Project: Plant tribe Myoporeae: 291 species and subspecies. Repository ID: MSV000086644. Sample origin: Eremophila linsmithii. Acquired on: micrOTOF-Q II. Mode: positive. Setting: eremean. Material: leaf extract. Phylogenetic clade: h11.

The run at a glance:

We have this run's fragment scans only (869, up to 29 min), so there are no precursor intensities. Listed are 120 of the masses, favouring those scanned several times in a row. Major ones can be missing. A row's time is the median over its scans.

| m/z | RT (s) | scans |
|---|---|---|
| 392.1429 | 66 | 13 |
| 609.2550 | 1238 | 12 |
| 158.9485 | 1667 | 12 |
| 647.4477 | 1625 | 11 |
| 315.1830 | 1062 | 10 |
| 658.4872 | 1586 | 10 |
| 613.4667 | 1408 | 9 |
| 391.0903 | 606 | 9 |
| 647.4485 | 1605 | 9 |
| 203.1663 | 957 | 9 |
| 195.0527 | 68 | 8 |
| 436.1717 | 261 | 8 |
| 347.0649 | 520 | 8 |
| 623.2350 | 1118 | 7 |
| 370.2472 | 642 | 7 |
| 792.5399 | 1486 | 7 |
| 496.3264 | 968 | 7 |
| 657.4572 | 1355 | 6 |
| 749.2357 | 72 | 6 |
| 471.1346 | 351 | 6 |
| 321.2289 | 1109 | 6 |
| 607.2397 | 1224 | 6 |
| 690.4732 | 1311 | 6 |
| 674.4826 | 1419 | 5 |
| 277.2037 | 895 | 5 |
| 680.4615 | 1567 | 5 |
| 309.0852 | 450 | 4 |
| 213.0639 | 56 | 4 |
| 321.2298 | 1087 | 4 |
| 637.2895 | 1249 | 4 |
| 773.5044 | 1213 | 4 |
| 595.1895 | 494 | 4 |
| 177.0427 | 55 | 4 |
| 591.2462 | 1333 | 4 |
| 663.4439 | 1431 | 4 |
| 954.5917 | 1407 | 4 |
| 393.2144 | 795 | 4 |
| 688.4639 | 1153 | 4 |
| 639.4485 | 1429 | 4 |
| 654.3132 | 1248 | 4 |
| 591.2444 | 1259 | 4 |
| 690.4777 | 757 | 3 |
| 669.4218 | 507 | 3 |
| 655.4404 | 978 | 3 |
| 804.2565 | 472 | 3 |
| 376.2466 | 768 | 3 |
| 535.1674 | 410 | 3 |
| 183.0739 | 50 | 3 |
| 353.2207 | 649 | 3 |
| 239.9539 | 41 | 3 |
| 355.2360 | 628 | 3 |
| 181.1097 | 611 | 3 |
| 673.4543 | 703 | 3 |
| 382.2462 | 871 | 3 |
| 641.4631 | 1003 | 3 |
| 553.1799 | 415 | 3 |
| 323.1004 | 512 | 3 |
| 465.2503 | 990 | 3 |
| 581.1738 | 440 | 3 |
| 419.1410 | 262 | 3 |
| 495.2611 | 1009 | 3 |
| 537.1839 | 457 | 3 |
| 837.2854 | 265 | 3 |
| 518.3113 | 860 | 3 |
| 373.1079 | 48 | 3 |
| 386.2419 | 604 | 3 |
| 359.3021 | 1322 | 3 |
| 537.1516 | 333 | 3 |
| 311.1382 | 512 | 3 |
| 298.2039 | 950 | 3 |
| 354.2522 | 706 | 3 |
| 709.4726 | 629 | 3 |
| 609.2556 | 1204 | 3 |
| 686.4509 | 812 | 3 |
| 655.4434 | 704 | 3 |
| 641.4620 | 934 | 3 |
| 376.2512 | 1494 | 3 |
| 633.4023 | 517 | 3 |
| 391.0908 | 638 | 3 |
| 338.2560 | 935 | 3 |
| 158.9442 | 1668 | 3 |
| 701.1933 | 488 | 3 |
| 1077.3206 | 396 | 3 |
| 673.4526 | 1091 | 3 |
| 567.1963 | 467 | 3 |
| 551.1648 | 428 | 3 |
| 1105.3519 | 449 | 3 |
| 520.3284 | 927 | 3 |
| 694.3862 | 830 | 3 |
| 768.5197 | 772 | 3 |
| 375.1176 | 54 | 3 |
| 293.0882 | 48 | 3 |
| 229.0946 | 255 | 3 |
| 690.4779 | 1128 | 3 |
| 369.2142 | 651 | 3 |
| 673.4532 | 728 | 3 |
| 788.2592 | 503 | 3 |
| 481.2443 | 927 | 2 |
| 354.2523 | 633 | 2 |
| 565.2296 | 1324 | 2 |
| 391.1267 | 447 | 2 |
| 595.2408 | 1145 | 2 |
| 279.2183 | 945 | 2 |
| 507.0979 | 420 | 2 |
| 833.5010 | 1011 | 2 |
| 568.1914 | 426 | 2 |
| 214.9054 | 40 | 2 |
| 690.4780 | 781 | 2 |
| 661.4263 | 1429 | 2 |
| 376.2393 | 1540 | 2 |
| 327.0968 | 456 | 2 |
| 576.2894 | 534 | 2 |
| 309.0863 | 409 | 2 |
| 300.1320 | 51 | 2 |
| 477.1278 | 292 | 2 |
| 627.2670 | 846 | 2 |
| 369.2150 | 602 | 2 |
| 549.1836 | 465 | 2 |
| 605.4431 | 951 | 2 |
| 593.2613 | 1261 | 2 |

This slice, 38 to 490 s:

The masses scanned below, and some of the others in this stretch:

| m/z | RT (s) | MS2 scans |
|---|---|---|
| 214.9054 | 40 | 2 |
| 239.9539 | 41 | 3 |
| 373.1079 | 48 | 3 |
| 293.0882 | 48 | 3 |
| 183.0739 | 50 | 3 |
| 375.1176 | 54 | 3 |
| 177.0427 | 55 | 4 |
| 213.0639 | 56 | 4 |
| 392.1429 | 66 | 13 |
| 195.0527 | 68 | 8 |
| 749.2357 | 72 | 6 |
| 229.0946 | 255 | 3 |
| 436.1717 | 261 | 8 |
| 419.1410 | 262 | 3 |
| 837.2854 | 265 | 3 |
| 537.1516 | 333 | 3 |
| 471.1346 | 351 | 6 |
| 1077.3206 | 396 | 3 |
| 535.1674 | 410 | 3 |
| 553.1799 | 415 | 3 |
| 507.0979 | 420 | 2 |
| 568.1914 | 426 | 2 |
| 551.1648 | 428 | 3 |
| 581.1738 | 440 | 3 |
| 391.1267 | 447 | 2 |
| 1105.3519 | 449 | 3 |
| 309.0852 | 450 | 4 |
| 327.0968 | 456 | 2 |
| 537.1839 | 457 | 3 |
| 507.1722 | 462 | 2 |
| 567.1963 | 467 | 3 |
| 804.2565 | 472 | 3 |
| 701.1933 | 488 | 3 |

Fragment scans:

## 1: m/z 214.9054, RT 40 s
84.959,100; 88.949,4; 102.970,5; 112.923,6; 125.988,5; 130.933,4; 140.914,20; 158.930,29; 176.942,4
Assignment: Reads as inorganic or metal-containing ion. Confidence 0.80.

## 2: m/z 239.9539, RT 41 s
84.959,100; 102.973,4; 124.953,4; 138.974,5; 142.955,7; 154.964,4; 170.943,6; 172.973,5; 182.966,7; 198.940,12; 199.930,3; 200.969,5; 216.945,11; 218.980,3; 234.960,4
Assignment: Reads as inorganic or metal-containing ion. Confidence 0.80.

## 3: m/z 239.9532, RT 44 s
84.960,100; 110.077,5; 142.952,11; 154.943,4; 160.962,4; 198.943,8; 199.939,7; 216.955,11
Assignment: Reads as inorganic or metal-containing ion. Confidence 0.80.

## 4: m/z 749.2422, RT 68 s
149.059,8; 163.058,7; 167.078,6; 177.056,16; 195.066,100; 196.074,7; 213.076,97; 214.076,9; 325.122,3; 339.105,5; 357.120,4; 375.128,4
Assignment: Ion formula probably C32H45O20+. A better scan would help confirm this. Confidence 0.84.
Candidates for C16H22O10 [2M+H]+, with the chance of each:
Swertiamarin, C=CC1C(OC2OC(CO)C(O)C(O)C2O)OC=C2C(=O)OCCC21O 27%
CC1CC(=O)C2(O)C(C=O)=COC(OC3OC(CO)C(O)C(O)C3O)C12 (in silico) 6%
other 67%
Peak formulas, by exact mass:
375.128 C16H23O10+
357.120 C16H21O9+
339.105 C16H19O8+
213.076 C10H13O5+
195.066 C10H11O4+
177.056 C10H9O3+
163.058 C6H11O5+
149.059 C9H9O2+

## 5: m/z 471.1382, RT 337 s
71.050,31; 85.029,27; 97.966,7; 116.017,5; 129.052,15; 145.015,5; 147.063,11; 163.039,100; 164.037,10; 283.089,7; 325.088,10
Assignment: Reads as metal adduct ion. Confidence 0.58.

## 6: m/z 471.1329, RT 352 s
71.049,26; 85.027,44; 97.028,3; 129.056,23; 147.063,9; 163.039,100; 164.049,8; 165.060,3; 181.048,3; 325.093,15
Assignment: Reads as metal adduct ion. Confidence 0.58.

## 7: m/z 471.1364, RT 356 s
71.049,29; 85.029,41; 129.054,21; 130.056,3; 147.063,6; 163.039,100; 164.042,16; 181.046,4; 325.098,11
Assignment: Reads as metal adduct ion. Confidence 0.58.

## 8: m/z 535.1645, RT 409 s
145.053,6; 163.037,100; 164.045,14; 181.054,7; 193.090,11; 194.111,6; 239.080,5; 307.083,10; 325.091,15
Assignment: C22H31O15+; most likely C22H30O15 as [M+H]+. No structure assigned. Confidence 0.72.
Candidates for C22H30O15 [M+H]+, with the chance of each:
O=C(C=Cc1ccc(O)c(O)c1)OCC1OC(OCC(O)C(O)C(O)C(O)C(=O)CO)C(O)C(O)C1O (in silico) 10%
other 90%
Peak formulas, by exact mass:
325.091 C15H17O8+
307.083 C15H15O7+
163.037 C9H7O3+

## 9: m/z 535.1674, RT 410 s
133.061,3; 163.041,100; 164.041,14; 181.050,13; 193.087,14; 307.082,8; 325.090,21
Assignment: C22H31O15+; most likely C22H30O15 as [M+H]+. No structure assigned. Some main peaks are unassigned, so the spectrum may be mixed.

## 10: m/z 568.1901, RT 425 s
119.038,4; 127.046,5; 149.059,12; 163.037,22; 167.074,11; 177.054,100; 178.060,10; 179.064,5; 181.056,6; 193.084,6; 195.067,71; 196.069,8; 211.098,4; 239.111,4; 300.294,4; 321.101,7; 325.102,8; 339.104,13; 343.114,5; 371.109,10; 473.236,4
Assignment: Ion formula probably C22H34NO16+. A better scan would help confirm this. Confidence 0.77.
Peak formulas, by exact mass:
371.109 C20H19O7+
343.114 C19H19O6+
339.104 C16H19O8+
321.101 C9H21O12+
239.111 C9H19O7+
211.098 C11H15O4+
195.067 C10H11O4+
193.084 C11H13O3+
177.054 C10H9O3+
163.037 C9H7O3+
149.059 C9H9O2+

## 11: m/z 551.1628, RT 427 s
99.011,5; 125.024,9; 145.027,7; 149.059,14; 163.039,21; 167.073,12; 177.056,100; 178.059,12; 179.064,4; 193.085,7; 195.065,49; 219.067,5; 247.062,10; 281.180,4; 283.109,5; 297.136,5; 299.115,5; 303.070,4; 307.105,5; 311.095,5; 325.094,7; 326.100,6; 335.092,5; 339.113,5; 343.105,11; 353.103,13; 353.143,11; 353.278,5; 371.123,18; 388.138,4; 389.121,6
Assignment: Ion formula probably C22H31O16+. Confidence 0.57.
Peak formulas, by exact mass:
389.121 C20H21O8+
353.143 C14H25O10+
343.105 C15H19O9+
325.094 C15H17O8+
311.095 C11H19O10+
307.105 C12H19O9+
303.070 C12H15O9+
299.115 C14H19O7+
297.136 C15H21O6+
283.109 C21H15O+
247.062 C13H11O5+
219.067 C12H11O4+
195.065 C10H11O4+
193.085 C11H13O3+
177.056 C10H9O3+
163.039 C9H7O3+
149.059 C9H9O2+
145.027 C9H5O2+
125.024 C6H5O3+

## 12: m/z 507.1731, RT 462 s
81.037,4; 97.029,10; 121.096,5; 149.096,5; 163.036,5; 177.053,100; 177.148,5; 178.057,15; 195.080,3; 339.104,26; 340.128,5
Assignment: C21H31O14+; most likely C21H30O14 as [M+H]+. No structure assigned. Confidence 0.86. Class: Fatty Acyls.
Peak formulas, by exact mass:
339.104 C16H19O8+
177.148 C9H21O3+
177.053 C10H9O3+
149.096 C10H13O+
97.029 C5H5O2+

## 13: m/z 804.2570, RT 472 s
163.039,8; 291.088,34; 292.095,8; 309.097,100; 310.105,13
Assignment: Ion formula probably C34H46NO21+. A better scan would help confirm this. Confidence 0.76.
Peak formulas, by exact mass:
310.105 C18H16NO4+
309.097 C15H17O7+
292.095 C18H14NO3+
291.088 C15H15O6+
163.039 C9H7O3+

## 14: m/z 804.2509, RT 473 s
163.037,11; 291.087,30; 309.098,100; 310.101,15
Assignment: Ion formula probably C34H46NO21+. Confidence 0.78.
Peak formulas, by exact mass:
309.098 C15H17O7+
291.087 C15H15O6+

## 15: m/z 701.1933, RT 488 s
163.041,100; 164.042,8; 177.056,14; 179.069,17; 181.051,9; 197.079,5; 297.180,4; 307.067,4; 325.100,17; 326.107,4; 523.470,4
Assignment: Ion formula probably C30H37O19+. Confidence 0.61.
Peak formulas, by exact mass:
197.079 C10H13O4+
181.051 C9H9O4+
179.069 C10H11O3+
177.056 C10H9O3+
163.041 C9H7O3+

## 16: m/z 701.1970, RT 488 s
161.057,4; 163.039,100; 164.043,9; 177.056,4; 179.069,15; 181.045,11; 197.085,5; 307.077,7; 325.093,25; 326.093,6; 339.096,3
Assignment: Ion formula probably C34H35O16+. The selected precursor is its M+2 isotope peak. Confidence 0.63.

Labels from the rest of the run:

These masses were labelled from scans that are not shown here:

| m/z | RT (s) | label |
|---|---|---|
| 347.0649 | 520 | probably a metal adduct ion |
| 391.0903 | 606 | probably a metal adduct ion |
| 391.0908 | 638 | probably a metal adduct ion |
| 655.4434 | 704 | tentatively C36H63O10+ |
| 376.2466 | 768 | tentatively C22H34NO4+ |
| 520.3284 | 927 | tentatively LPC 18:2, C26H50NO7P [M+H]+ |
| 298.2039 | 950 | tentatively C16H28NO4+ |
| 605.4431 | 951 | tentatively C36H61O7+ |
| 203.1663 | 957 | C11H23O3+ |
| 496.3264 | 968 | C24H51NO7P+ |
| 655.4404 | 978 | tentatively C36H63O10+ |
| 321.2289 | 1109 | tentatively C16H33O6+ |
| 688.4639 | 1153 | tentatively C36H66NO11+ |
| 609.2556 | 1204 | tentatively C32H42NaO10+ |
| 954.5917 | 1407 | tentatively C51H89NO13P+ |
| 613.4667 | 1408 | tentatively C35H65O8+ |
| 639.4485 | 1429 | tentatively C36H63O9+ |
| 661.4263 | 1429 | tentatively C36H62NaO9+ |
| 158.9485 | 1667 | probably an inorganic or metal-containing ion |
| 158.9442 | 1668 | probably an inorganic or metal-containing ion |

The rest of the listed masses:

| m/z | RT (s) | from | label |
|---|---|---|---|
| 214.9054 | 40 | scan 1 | probably an inorganic or metal-containing ion |
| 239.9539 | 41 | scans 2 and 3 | probably an inorganic or metal-containing ion |
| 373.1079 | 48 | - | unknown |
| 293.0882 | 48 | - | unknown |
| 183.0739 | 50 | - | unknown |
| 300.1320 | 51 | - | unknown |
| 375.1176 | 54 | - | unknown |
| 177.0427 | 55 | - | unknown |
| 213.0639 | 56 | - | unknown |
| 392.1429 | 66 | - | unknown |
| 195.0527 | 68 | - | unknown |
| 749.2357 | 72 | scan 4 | tentatively C32H45O20+ |
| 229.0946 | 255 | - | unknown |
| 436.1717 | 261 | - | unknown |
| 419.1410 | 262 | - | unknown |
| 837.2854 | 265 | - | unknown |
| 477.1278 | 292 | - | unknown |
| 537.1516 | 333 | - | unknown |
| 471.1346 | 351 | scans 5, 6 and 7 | probably a metal adduct ion |
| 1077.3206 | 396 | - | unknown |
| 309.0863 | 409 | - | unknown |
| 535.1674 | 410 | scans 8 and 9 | probably C22H30O15 [M+H]+ |
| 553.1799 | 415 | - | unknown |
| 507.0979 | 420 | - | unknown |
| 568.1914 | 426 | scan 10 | tentatively C22H34NO16+ |
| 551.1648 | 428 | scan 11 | tentatively C22H31O16+ |
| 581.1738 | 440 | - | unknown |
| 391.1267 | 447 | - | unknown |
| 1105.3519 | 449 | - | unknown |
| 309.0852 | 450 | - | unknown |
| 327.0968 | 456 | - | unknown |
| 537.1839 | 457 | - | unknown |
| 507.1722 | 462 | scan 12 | probably C21H30O14 [M+H]+ |
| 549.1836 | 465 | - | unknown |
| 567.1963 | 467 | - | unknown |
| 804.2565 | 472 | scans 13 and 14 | tentatively C34H46NO21+ |
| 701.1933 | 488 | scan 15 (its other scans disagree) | tentatively C30H37O19+ |
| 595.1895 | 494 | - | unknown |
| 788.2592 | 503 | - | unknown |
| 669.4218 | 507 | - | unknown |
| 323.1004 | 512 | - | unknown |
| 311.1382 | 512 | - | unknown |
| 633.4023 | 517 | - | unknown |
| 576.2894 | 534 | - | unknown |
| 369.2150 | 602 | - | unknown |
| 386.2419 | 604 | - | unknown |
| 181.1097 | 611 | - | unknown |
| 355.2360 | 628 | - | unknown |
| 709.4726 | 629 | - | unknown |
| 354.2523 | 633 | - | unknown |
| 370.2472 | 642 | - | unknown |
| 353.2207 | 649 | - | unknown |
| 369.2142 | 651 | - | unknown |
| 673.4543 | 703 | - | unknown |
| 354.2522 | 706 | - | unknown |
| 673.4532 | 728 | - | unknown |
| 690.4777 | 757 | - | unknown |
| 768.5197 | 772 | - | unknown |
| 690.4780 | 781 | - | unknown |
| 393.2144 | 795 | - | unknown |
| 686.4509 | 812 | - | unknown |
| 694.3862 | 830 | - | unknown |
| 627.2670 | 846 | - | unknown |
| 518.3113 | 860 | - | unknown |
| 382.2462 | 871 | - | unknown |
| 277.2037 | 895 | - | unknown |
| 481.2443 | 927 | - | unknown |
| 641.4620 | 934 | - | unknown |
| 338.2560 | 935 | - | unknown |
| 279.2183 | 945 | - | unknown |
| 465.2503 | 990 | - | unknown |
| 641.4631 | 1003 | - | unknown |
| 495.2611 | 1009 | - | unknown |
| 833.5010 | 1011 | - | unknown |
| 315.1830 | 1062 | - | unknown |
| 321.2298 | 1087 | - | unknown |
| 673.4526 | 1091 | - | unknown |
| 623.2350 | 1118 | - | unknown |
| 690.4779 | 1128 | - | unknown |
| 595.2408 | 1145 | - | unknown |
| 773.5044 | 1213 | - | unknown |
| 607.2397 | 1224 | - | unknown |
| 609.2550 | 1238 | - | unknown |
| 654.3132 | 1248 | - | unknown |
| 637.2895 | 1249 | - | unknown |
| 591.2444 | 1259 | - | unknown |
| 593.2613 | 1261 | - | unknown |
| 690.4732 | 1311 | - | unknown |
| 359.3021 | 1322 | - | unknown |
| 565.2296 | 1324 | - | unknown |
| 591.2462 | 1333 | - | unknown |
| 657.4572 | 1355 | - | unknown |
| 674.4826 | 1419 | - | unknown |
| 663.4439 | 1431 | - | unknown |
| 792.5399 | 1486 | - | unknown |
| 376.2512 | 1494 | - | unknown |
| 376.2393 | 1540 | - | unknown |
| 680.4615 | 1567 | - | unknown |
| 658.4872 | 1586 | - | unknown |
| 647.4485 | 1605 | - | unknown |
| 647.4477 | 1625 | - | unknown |